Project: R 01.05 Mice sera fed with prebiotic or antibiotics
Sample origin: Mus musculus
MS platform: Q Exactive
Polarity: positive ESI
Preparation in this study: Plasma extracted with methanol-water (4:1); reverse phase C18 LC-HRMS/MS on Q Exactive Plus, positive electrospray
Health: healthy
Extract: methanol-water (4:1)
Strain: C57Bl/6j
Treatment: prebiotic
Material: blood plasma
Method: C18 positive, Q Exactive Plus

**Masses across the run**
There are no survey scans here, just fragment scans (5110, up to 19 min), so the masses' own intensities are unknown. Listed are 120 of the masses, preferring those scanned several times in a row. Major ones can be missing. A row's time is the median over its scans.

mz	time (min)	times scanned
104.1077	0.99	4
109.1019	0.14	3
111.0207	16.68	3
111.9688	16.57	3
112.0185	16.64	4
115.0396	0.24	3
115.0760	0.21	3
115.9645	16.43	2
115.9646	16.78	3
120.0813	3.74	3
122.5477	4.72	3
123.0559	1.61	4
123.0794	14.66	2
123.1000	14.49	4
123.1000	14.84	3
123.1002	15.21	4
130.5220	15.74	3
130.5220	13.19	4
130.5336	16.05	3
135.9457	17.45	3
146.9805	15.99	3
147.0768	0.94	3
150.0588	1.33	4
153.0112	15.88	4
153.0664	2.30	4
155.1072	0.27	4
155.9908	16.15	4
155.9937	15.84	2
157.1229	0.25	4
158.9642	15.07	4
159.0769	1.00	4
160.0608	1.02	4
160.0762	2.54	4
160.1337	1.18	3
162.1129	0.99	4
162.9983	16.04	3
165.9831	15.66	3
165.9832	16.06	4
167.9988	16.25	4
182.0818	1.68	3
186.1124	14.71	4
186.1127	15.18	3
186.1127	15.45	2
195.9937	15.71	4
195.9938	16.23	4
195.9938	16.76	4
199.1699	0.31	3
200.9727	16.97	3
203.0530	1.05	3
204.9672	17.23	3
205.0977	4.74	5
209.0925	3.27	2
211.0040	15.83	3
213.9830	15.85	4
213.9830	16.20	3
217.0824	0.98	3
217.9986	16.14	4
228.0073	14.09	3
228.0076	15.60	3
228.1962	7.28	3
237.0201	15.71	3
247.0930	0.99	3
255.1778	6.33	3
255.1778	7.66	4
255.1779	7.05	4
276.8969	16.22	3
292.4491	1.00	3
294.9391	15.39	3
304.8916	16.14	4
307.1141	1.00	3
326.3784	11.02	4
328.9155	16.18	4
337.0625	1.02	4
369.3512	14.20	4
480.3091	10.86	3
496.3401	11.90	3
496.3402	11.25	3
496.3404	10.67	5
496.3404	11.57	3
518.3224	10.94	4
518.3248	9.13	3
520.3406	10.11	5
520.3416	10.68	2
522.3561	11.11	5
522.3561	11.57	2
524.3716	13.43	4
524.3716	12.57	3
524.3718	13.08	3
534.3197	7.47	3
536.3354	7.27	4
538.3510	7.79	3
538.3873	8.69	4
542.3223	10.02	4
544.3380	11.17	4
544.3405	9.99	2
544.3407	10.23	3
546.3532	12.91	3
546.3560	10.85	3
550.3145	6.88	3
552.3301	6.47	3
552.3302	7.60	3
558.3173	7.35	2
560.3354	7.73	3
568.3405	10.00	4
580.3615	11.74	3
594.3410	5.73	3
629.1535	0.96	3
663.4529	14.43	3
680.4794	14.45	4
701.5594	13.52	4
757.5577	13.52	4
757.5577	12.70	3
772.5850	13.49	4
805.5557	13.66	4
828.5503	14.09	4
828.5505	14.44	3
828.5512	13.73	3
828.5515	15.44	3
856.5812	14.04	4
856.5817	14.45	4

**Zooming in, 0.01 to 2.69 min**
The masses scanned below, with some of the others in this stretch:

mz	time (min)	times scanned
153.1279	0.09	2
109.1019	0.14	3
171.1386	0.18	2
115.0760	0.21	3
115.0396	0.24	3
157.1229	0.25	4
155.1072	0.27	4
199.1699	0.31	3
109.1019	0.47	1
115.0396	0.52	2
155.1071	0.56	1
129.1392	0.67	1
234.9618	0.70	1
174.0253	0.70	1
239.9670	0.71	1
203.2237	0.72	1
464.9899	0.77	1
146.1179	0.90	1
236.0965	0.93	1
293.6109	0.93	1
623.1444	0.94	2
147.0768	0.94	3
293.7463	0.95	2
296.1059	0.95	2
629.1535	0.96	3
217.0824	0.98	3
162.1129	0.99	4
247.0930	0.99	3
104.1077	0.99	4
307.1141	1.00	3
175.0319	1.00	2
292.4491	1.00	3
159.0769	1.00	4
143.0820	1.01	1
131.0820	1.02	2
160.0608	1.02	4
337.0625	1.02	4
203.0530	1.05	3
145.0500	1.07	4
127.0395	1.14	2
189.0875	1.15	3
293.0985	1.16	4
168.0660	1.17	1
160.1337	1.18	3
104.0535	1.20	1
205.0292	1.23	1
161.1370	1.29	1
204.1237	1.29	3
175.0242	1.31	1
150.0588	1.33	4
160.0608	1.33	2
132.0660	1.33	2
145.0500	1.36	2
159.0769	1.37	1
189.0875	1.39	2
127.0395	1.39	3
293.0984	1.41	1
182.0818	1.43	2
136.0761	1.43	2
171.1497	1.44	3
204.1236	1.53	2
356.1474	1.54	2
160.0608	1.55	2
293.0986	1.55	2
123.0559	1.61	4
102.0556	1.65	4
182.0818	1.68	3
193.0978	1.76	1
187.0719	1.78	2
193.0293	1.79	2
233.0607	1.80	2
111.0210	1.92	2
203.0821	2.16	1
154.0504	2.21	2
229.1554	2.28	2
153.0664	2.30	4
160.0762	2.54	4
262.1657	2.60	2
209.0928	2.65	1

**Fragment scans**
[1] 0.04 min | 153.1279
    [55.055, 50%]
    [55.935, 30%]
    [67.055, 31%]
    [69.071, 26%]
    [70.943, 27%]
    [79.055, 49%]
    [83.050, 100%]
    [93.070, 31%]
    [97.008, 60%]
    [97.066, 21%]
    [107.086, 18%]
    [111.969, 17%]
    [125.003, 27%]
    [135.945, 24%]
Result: Ion C10H17O+, likely [M+H]+ of C10H16O; structure open.
Ranked candidates for C10H16O [M+H]+:
2,4-Decadienal, CCCCCC=CC=CC=O: 0.41
dec-1-en-4-yn-3-ol, C=CC(O)C#CCCCCC: 0.08
something else: 0.51
Annotated peaks:
55.055 C4H7+ (loss of C6H10O)
67.055 C5H7+ (loss of C5H10O)
69.071 C5H9+ (loss of C5H8O)
79.055 C6H7+ (loss of C4H10O)
83.050 C5H7O+ (loss of C5H10)
93.070 C7H9+ (loss of C3H8O)
97.066 C6H9O+ (loss of C4H8)
107.086 C8H11+ (loss of C2H6O)

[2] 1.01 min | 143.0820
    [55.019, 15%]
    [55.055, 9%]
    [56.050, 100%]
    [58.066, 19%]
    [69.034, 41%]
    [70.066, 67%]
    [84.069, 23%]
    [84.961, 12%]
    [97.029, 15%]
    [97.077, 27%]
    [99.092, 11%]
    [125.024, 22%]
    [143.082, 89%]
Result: Ion formula C6H11N2O2+; adduct and structure open.
Annotated peaks:
55.019 C3H3O+ (loss of C3H8N2O)
55.055 C4H7+ (loss of C2H4N2O2)
56.050 C3H6N+ (loss of C3H5NO2)
58.066 C3H8N+ (loss of C3H3NO2)
69.034 C4H5O+ (loss of C2H6N2O)
70.066 C4H8N+ (loss of C2H3NO2)
97.029 C5H5O2+ (loss of CH6N2)
97.077 C5H9N2+ (loss of CH2O2)
99.092 C5H11N2+ (loss of CO2)
143.082 precursor

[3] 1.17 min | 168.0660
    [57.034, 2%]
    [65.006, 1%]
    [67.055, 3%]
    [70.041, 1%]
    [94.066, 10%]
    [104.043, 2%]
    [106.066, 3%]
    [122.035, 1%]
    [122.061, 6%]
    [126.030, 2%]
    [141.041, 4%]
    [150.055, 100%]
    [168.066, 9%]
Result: Ion C8H10NO3+, likely [M+H]+ of C8H9NO3; structure open. Likely class: Pyridines and derivatives.
Ranked candidates for C8H9NO3 [M+H]+:
Pyridoxal, Cc1ncc(CO)c(C=O)c1O: 0.42
something else: 0.58
Annotated peaks:
94.066 C6H8N+ (loss of C2H2O3)
122.061 C7H8NO+ (loss of CH2O2)
150.055 C8H8NO2+ (loss of H2O)
168.066 precursor

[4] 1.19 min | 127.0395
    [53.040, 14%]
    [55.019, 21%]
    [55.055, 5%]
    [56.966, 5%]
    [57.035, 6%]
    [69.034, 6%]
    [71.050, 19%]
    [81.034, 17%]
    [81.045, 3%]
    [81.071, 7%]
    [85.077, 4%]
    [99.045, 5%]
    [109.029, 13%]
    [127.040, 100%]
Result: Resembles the [M+H-H2O]+ spectrum of Monomethyl glutaric acid (COC(=O)CCCC(=O)O, m/z 129.0546); the precursor differs by -H2. That gives C6H7O3+. The scaffold is a hypothesis.
Annotated peaks:
53.040 C4H5+ (loss of C2H2O3)
55.019 C3H3O+ (loss of C3H4O2)
55.055 C4H7+ (loss of C2O3)
57.035 C3H5O+ (loss of C3H2O2)
69.034 C4H5O+ (loss of C2H2O2)
71.050 C4H7O+ (loss of C2O2)
81.034 C5H5O+ (loss of CH2O2)
99.045 C5H7O2+ (loss of CO)
109.029 C6H5O2+ (loss of H2O)
127.040 precursor

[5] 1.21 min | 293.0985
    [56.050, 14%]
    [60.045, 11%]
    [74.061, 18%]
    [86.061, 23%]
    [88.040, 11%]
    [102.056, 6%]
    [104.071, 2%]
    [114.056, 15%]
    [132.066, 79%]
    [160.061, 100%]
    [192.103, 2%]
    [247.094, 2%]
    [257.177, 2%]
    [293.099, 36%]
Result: [M+H]+ of EDTA (C10H16N2O8); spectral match. O=C(O)CN(CCN(CC(=O)O)CC(=O)O)CC(=O)O. Belongs to Organic acids and derivatives > Carboxylic acids and derivatives.
Annotated peaks:
56.050 C3H6N+
60.045 C2H6NO+
74.061 C3H8NO+
86.061 C4H8NO+
88.040 C3H6NO2+
102.056 C4H8NO2+ (loss of C6H9NO6)
104.071 C4H10NO2+ (loss of C6H7NO6)
114.056 C5H8NO2+ (loss of C5H9NO6)
132.066 C5H10NO3+ (loss of C5H7NO5)
160.061 C6H10NO4+ from *CCN(CC(=O)O)CC(=O)O
247.094 C9H15N2O6+ (loss of CH2O2)
293.099 precursor

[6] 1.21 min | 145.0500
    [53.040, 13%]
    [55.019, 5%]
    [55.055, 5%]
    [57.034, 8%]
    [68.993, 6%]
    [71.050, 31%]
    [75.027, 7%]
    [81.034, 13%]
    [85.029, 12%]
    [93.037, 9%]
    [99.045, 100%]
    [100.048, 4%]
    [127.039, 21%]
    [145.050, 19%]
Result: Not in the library, but it fragments like Phloroglucinol (Oc1cc(O)cc(O)c1) offset by +18.0106 = +H2O. Ion formula C6H9O4+. Probably water added: a hydrated form, or a less dehydrated ion of the same compound; the site is not known. The formula is firmer than the structure.
Annotated peaks:
53.040 C4H5+ (loss of C2H4O4)
57.034 C3H5O+ (loss of C3H4O3)
71.050 C4H7O+ (loss of C2H2O3)
81.034 C5H5O+ (loss of CH2O2 + H2O)
85.029 C4H5O2+ (loss of C2H4O2)
99.045 C5H7O2+ (loss of CH2O2)
127.039 C6H7O3+ (loss of H2O)
145.050 precursor

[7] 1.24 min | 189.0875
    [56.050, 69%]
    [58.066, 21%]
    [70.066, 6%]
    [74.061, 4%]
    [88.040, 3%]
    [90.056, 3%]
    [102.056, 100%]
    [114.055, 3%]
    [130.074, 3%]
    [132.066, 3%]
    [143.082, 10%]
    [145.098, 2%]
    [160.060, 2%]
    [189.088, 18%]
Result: Ion formula C7H13N2O4+; adduct and structure open. Likely class: Carboxylic acids and derivatives. Possibly formed in the source.
Annotated peaks:
56.050 C3H6N+ (loss of C4H7NO4)
58.066 C3H8N+ (loss of C4H5NO4)
70.066 C4H8N+ (loss of C3H5NO4)
74.061 C3H8NO+ (loss of C4H5NO3)
102.056 C4H8NO2+ (loss of C3H5NO2)
143.082 C6H11N2O2+ (loss of CH2O2)
189.088 precursor

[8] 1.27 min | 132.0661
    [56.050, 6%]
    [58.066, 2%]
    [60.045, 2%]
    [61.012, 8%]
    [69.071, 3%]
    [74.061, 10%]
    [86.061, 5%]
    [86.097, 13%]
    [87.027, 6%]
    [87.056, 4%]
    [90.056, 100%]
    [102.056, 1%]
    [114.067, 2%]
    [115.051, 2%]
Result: Ion C5H10NO3+, likely [M+H]+ of C5H9NO3; structure open. Likely class: Carboxylic acids and derivatives.
Ranked candidates for C5H9NO3 [M+H]+:
N-acetylalanine, CC(=O)NC(C)C(=O)O: 0.25
something else: 0.75
Annotated peaks:
56.050 C3H6N+ (loss of C2H4O3)
74.061 C3H8NO+ (loss of C2H2O2)
86.061 C4H8NO+ (loss of CH2O2)
90.056 C3H8NO2+ (loss of C2H2O)

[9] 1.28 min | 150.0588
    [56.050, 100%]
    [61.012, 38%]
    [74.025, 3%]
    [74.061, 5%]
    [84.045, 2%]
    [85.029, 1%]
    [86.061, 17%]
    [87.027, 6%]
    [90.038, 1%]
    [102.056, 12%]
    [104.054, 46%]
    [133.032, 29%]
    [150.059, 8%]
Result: Methionine, C5H11NO2S, [M+H]+, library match (level 2). SMILES CSCCC(N)C(=O)O. Belongs to Organic acids and derivatives / Carboxylic acids and derivatives.
Annotated peaks:
56.050 C3H6N+ (loss of C2H6O2S)
61.012 C2H5S+ (loss of C3H7NO2)
74.025 C2H4NO2+ (loss of C3H8S)
74.061 C3H8NO+ (loss of C2H4OS)
84.045 C4H6NO+
85.029 C4H5O2+
87.027 C4H7S+ (loss of CH5NO2)
102.056 C4H8NO2+ (loss of CH4S)
104.054 C4H10NS+ (loss of CH2O2)
133.032 C5H9O2S+ (loss of NH3)
150.059 precursor

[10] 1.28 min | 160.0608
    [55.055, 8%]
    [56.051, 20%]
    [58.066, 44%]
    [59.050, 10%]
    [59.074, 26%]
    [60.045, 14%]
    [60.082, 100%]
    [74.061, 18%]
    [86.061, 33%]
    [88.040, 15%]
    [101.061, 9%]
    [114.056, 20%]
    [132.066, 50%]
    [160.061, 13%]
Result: Ion formula C6H10NO4+; adduct and structure open. Likely class: Carboxylic acids and derivatives. Possibly formed in the source.
Annotated peaks:
55.055 C4H7+ (loss of C2H3NO4)
56.051 C3H6N+ (loss of C3H4O4)
58.066 C3H8N+ (loss of C3H2O4)
59.050 C3H7O+ (loss of C3H3NO3)
60.045 C2H6NO+ (loss of C4H4O3)
60.082 C3H10N+ (loss of C3O4)
74.061 C3H8NO+ (loss of C3H2O3)
86.061 C4H8NO+ (loss of C2H2O3)
88.040 C3H6NO2+ (loss of C3H4O2)
101.061 C5H9O2+ (loss of CHNO2)
114.056 C5H8NO2+ (loss of CH2O2)
132.066 C5H10NO3+ (loss of CO)
160.061 precursor

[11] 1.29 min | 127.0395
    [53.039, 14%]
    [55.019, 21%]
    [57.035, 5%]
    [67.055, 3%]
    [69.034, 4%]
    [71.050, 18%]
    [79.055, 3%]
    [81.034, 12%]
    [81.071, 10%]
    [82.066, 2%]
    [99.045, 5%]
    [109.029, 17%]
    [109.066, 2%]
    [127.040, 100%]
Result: Ion formula C6H7O3+; adduct and structure open. Likely class: Pyrans.
Annotated peaks:
53.039 C4H5+ (loss of C2H2O3)
55.019 C3H3O+ (loss of C3H4O2)
57.035 C3H5O+ (loss of C3H2O2)
69.034 C4H5O+ (loss of C2H2O2)
71.050 C4H7O+ (loss of C2O2)
81.034 C5H5O+ (loss of CH2O2)
99.045 C5H7O2+ (loss of CO)
109.029 C6H5O2+ (loss of H2O)
127.040 precursor

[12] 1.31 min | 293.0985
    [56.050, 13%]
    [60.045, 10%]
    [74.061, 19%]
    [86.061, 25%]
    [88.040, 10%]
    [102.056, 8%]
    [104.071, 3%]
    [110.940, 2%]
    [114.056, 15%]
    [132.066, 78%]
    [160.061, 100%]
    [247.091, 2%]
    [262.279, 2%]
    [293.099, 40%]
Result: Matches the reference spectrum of EDTA. Formula C10H16N2O8, ion [M+H]+, structure O=C(O)CN(CCN(CC(=O)O)CC(=O)O)CC(=O)O. Belongs to Carboxylic acids and derivatives.
Annotated peaks:
56.050 C3H6N+
60.045 C2H6NO+
74.061 C3H8NO+
86.061 C4H8NO+
88.040 C3H6NO2+
102.056 C4H8NO2+ (loss of C6H9NO6)
104.071 C4H10NO2+ (loss of C6H7NO6)
114.056 C5H8NO2+ (loss of C5H9NO6)
132.066 C5H10NO3+ (loss of C5H7NO5)
160.061 C6H10NO4+ from *CCN(CC(=O)O)CC(=O)O
293.099 precursor

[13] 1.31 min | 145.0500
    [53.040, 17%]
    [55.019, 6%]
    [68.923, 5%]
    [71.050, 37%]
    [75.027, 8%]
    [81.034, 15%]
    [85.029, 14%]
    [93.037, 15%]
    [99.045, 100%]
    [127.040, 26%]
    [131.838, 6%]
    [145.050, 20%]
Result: Ion formula C6H9O4+; adduct and structure open.
Annotated peaks:
53.040 C4H5+ (loss of C2H4O4)
55.019 C3H3O+ (loss of C3H6O3)
71.050 C4H7O+ (loss of C2H2O3)
81.034 C5H5O+ (loss of CH2O2 + H2O)
85.029 C4H5O2+ (loss of C2H4O2)
99.045 C5H7O2+ (loss of CH2O2)
127.040 C6H7O3+ (loss of H2O)
145.050 precursor

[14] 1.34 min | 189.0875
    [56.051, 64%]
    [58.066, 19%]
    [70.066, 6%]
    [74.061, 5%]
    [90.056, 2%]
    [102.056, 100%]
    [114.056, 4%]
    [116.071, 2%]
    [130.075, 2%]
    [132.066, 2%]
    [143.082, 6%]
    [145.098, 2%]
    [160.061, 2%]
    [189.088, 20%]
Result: Ion formula C7H13N2O4+; adduct and structure open. Likely class: Carboxylic acids and derivatives. Possibly formed in the source.
Annotated peaks:
56.051 C3H6N+ (loss of C4H7NO4)
58.066 C3H8N+ (loss of C4H5NO4)
70.066 C4H8N+ (loss of C3H5NO4)
74.061 C3H8NO+ (loss of C4H5NO3)
102.056 C4H8NO2+ (loss of C3H5NO2)
143.082 C6H11N2O2+ (loss of CH2O2)
189.088 precursor

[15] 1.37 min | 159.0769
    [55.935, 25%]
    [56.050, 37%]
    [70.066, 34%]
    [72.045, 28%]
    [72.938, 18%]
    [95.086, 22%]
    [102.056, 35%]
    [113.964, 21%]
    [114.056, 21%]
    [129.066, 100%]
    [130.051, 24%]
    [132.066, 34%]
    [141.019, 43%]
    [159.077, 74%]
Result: Ion formula C6H11N2O3+; adduct and structure open.
Annotated peaks:
56.050 C3H6N+ (loss of C3H5NO3)
70.066 C4H8N+ (loss of C2H3NO3)
72.045 C3H6NO+ (loss of C3H5NO2)
102.056 C4H8NO2+ (loss of C2H3NO)
114.056 C5H8NO2+ (loss of CH3NO)
129.066 C5H9N2O2+ (loss of CH2O)
130.051 C5H8NO3+ (loss of CH3N)
132.066 C5H10NO3+ (loss of HCN)
159.077 precursor

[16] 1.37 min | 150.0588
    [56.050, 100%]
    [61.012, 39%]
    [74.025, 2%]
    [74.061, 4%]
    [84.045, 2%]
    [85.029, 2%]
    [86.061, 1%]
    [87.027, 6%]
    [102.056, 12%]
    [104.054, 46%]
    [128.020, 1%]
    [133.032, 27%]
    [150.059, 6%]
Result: [M+H]+, C5H11NO2S, CSCCC(N)C(=O)O, Methionine [level 2]. (Carboxylic acids and derivatives).
Annotated peaks:
56.050 C3H6N+ (loss of C2H6O2S)
61.012 C2H5S+ (loss of C3H7NO2)
74.025 C2H4NO2+ (loss of C3H8S)
74.061 C3H8NO+ (loss of C2H4OS)
84.045 C4H6NO+
85.029 C4H5O2+
87.027 C4H7S+ (loss of CH5NO2)
102.056 C4H8NO2+ (loss of CH4S)
104.054 C4H10NS+ (loss of CH2O2)
133.032 C5H9O2S+ (loss of NH3)
150.059 precursor

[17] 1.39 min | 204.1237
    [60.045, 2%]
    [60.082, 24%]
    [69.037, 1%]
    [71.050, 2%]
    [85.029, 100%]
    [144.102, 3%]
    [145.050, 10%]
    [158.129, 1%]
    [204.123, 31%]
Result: Ion formula C9H18NO4+; adduct and structure open. Likely class: Carboxylic acids and derivatives.
Annotated peaks:
60.082 C3H10N+ (loss of C6H8O4)
85.029 C4H5O2+ (loss of C5H13NO2)
145.050 C6H9O4+ (loss of C3H9N)
204.123 precursor

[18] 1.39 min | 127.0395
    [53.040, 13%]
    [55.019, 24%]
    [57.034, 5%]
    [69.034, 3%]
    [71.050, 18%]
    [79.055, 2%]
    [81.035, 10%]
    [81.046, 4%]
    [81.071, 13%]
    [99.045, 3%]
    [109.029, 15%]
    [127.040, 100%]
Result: Ion formula C6H7O3+; adduct and structure open. Likely class: Pyrans.
Annotated peaks:
53.040 C4H5+ (loss of C2H2O3)
55.019 C3H3O+ (loss of C3H4O2)
57.034 C3H5O+ (loss of C3H2O2)
69.034 C4H5O+ (loss of C2H2O2)
71.050 C4H7O+ (loss of C2O2)
81.035 C5H5O+ (loss of CH2O2)
99.045 C5H7O2+ (loss of CO)
109.029 C6H5O2+ (loss of H2O)
127.040 precursor

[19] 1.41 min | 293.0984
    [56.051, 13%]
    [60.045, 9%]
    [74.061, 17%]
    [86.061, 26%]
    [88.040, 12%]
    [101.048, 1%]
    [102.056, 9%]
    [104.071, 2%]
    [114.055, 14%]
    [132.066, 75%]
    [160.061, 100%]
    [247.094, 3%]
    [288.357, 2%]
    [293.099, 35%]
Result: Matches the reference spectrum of EDTA. Formula C10H16N2O8, ion [M+H]+, structure C(=O)(O)CN(CCN(CC(=O)O)CC(=O)O)CC(=O)O. Compound class: Organic acids and derivatives / Carboxylic acids and derivatives.
Annotated peaks:
56.051 C3H6N+
60.045 C2H6NO+
74.061 C3H8NO+
86.061 C4H8NO+
88.040 C3H6NO2+
102.056 C4H8NO2+ (loss of C6H9NO6)
104.071 C4H10NO2+ (loss of C6H7NO6)
114.055 C5H8NO2+ (loss of C5H9NO6)
132.066 C5H10NO3+ (loss of C5H7NO5)
160.061 C6H10NO4+ from *CCN(CC(=O)O)CC(=O)O
247.094 C9H15N2O6+ (loss of CH2O2)
293.099 precursor

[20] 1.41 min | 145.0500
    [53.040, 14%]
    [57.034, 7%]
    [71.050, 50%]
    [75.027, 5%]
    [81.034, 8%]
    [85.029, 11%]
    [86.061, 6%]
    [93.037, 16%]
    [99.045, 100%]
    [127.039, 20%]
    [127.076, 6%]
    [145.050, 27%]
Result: Ion formula C6H9O4+; adduct and structure open.
Annotated peaks:
53.040 C4H5+ (loss of C2H4O4)
57.034 C3H5O+ (loss of C3H4O3)
71.050 C4H7O+ (loss of C2H2O3)
81.034 C5H5O+ (loss of CH2O2 + H2O)
85.029 C4H5O2+ (loss of C2H4O2)
99.045 C5H7O2+ (loss of CH2O2)
127.039 C6H7O3+ (loss of H2O)
145.050 precursor

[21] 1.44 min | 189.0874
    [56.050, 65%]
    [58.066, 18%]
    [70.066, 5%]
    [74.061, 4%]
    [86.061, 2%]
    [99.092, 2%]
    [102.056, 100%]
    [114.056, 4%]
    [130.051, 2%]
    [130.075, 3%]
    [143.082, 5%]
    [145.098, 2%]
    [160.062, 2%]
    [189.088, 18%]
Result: Ion formula C7H13N2O4+; adduct and structure open. Likely class: Carboxylic acids and derivatives. Possibly formed in the source.
Annotated peaks:
56.050 C3H6N+ (loss of C4H7NO4)
58.066 C3H8N+ (loss of C4H5NO4)
70.066 C4H8N+ (loss of C3H5NO4)
74.061 C3H8NO+ (loss of C4H5NO3)
102.056 C4H8NO2+ (loss of C3H5NO2)
143.082 C6H11N2O2+ (loss of CH2O2)
189.088 precursor

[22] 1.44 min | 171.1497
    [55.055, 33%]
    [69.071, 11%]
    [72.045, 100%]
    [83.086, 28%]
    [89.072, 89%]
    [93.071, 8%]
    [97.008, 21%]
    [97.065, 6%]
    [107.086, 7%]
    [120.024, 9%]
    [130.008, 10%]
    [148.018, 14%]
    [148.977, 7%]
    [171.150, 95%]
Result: Ion C9H19N2O+, likely [M+H]+ of C9H18N2O; structure open.
Ranked candidates for C9H18N2O [M+H]+:
3-Cyclohexyl-1,1-dimethylurea, CN(C)C(=O)NC1CCCCC1: 0.37
something else: 0.63
Annotated peaks:
55.055 C4H7+ (loss of C5H12N2O)
69.071 C5H9+ (loss of C4H10N2O)
72.045 C3H6NO+ (loss of C6H13N)
83.086 C6H11+ (loss of C3H8N2O)
89.072 C3H9N2O+ (loss of C6H10)
93.071 C7H9+
97.065 C6H9O+ (loss of C3H10N2)
107.086 C8H11+
171.150 precursor

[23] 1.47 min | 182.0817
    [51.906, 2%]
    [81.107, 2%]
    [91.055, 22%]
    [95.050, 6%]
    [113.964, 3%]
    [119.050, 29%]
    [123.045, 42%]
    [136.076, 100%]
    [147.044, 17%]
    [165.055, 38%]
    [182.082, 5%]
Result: Neutral formula C9H11NO3 ([M+H]+); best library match Tyrosine, SMILES NC(Cc1ccc(O)cc1)C(=O)O. Stereochemistry is not determined. Belongs to Organic acids and derivatives > Carboxylic acids and derivatives.
Annotated peaks:
91.055 C7H7+ (loss of C2H5NO3)
95.050 C6H7O+ (loss of C3H5NO2)
119.050 C8H7O+ (loss of CH5NO2)
123.045 C7H7O2+ (loss of C2H5NO)
136.076 C8H10NO+ (loss of CH2O2)
147.044 C9H7O2+ (loss of H2O + NH3)
165.055 C9H9O3+ (loss of NH3)
182.082 precursor

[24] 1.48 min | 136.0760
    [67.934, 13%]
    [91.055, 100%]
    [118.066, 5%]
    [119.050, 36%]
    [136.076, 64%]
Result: Ion formula C8H10NO+; adduct and structure open. Possibly formed in the source.
Annotated peaks:
91.055 C7H7+ (loss of CH3NO)
118.066 C8H8N+ (loss of H2O)
119.050 C8H7O+ (loss of NH3)
136.076 precursor

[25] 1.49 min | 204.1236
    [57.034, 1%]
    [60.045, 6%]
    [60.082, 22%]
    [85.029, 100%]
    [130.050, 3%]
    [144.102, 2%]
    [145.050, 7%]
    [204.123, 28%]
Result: Ion formula C9H18NO4+; adduct and structure open. Likely class: Carboxylic acids and derivatives.
Annotated peaks:
60.045 C2H6NO+ (loss of C7H12O3)
60.082 C3H10N+ (loss of C6H8O4)
85.029 C4H5O2+ (loss of C5H13NO2)
145.050 C6H9O4+ (loss of C3H9N)
204.123 precursor

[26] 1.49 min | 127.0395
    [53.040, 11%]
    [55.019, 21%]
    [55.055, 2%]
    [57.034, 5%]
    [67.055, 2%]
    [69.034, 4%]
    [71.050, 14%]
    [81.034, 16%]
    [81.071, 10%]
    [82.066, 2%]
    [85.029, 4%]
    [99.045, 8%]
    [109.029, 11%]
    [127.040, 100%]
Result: Ion formula C6H7O3+; adduct and structure open. Likely class: Pyrans.
Annotated peaks:
53.040 C4H5+ (loss of C2H2O3)
55.019 C3H3O+ (loss of C3H4O2)
55.055 C4H7+ (loss of C2O3)
57.034 C3H5O+ (loss of C3H2O2)
69.034 C4H5O+ (loss of C2H2O2)
71.050 C4H7O+ (loss of C2O2)
81.034 C5H5O+ (loss of CH2O2)
85.029 C4H5O2+ (loss of C2H2O)
99.045 C5H7O2+ (loss of CO)
109.029 C6H5O2+ (loss of H2O)
127.040 precursor

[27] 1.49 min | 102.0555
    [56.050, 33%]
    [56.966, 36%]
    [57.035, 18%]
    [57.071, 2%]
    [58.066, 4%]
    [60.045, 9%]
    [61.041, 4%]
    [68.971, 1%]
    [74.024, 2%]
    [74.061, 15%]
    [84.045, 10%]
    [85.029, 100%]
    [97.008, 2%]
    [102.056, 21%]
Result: Ion formula C4H8NO2+; adduct and structure open. Possibly formed in the source.
Annotated peaks:
56.050 C3H6N+ (loss of CH2O2)
57.035 C3H5O+ (loss of CH3NO)
58.066 C3H8N+ (loss of CO2)
60.045 C2H6NO+ (loss of C2H2O)
74.061 C3H8NO+ (loss of CO)
84.045 C4H6NO+ (loss of H2O)
85.029 C4H5O2+ (loss of NH3)
102.056 precursor

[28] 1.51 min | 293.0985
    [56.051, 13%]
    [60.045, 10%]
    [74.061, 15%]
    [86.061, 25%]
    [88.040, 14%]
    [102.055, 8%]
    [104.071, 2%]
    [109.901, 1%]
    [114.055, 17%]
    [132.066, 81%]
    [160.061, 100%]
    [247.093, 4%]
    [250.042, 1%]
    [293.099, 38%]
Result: [M+H]+ of EDTA (C10H16N2O8); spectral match. O=C(O)CN(CCN(CC(=O)O)CC(=O)O)CC(=O)O. Belongs to Organic acids and derivatives / Carboxylic acids and derivatives.
Annotated peaks:
56.051 C3H6N+
60.045 C2H6NO+
74.061 C3H8NO+
86.061 C4H8NO+
88.040 C3H6NO2+
102.055 C4H8NO2+ (loss of C6H9NO6)
104.071 C4H10NO2+ (loss of C6H7NO6)
114.055 C5H8NO2+ (loss of C5H9NO6)
132.066 C5H10NO3+ (loss of C5H7NO5)
160.061 C6H10NO4+ from *CCN(CC(=O)O)CC(=O)O
247.093 C9H15N2O6+ (loss of CH2O2)
293.099 precursor

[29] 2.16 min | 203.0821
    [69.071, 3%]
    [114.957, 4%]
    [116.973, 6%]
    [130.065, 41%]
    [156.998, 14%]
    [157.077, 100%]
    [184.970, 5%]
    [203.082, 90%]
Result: Ion formula C11H11N2O2+; adduct and structure open.
Annotated peaks:
130.065 C9H8N+ (loss of C2H3NO2)
157.077 C10H9N2+ (loss of CH2O2)
203.082 precursor

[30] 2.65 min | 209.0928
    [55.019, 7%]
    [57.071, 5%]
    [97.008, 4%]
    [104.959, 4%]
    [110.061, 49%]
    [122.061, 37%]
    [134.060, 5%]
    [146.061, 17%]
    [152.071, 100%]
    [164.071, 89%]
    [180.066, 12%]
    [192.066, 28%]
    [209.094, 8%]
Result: Ion formula C10H13N2O3+; adduct and structure open.
Ranked candidates for C10H12N2O3 [M+H]+:
Formyl-5-hydroxykynurenamine, NCCC(=O)c1cc(O)ccc1NC=O: 0.25
something else: 0.75
Annotated peaks:
55.019 C3H3O+ (loss of C7H10N2O2)
57.071 C4H9+ (loss of C6H4N2O3)
110.061 C6H8NO+ (loss of C4H5NO2)
122.061 C7H8NO+ (loss of C3H5NO2)
134.060 C8H8NO+ (loss of C2H5NO2)
146.061 C9H8NO+ (loss of CH5NO2)
152.071 C8H10NO2+ (loss of C2H3NO)
164.071 C9H10NO2+ (loss of CH3NO)
180.066 C9H10NO3+ (loss of CH3N)
192.066 C10H10NO3+ (loss of NH3)
209.094 precursor

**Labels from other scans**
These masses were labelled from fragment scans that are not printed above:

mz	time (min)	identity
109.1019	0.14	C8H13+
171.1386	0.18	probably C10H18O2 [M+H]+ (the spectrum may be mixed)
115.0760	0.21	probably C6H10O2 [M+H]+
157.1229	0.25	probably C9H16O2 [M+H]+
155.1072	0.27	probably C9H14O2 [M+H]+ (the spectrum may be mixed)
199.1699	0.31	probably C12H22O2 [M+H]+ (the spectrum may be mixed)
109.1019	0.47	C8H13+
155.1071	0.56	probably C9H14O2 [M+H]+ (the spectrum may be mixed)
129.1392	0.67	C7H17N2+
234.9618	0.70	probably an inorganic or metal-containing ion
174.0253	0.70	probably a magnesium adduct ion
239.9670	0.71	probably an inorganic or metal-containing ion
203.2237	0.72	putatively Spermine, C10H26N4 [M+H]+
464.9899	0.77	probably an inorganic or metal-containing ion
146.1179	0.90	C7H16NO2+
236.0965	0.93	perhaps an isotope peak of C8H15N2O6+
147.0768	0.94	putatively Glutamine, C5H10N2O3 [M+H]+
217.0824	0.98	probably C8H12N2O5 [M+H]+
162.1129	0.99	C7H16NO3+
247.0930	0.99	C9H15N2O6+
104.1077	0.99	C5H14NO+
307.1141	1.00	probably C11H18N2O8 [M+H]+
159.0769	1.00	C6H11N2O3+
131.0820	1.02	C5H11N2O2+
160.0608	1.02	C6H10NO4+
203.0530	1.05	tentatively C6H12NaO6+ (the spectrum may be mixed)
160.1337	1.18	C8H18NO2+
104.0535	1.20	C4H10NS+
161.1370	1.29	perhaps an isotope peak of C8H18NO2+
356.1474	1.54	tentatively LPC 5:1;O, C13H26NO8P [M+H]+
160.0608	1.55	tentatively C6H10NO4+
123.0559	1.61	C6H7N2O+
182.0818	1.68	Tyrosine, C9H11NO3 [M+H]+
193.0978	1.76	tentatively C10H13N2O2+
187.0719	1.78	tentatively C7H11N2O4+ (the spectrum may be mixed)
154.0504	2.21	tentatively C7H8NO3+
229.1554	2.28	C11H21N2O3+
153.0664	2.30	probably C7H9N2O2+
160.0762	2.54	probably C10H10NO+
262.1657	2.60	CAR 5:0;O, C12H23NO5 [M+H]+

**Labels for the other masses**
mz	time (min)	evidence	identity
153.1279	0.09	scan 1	probably C10H16O [M+H]+
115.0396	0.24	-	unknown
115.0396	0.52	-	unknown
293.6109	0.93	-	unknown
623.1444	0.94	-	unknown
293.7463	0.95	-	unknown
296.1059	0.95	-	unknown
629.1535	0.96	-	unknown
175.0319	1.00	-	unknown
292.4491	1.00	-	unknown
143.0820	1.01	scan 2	C6H11N2O2+
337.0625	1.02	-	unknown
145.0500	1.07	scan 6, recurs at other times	C6H9O4+ (perhaps background, or a peak's tail)
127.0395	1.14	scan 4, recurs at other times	C6H7O3+ (perhaps background, or a peak's tail)
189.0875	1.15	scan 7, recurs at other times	C7H13N2O4+ (perhaps background, or a peak's tail)
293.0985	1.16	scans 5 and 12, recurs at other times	putatively EDTA, C10H16N2O8 [M+H]+, usually a lab contaminant (perhaps background, or a peak's tail)
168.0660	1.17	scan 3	probably C8H9NO3 [M+H]+
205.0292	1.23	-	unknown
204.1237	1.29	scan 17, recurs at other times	C9H18NO4+ (perhaps background, or a peak's tail)
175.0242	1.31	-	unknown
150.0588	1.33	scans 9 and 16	putatively Methionine, C5H11NO2S [M+H]+
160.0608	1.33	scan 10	C6H10NO4+
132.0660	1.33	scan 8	probably C5H9NO3 [M+H]+
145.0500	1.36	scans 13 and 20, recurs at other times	C6H9O4+ (perhaps background, or a peak's tail)
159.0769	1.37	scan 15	C6H11N2O3+
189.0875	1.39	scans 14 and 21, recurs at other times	C7H13N2O4+ (perhaps background, or a peak's tail)
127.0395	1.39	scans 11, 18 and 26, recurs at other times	C6H7O3+ (perhaps background, or a peak's tail)
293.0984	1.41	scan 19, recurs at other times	putatively EDTA, C10H16N2O8 [M+H]+, usually a lab contaminant (perhaps background, or a peak's tail)
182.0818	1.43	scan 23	putatively Tyrosine, C9H11NO3 [M+H]+
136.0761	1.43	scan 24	C8H10NO+
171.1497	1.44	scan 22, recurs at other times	probably C9H18N2O [M+H]+ (perhaps background, or a peak's tail)
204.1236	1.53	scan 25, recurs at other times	C9H18NO4+ (perhaps background, or a peak's tail)
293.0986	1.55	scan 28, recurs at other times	putatively EDTA, C10H16N2O8 [M+H]+, usually a lab contaminant (perhaps background, or a peak's tail)
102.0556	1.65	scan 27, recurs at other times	C4H8NO2+ (perhaps background, or a peak's tail)
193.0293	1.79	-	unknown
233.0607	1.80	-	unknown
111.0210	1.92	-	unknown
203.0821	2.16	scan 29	C11H11N2O2+
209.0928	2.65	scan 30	C10H13N2O3+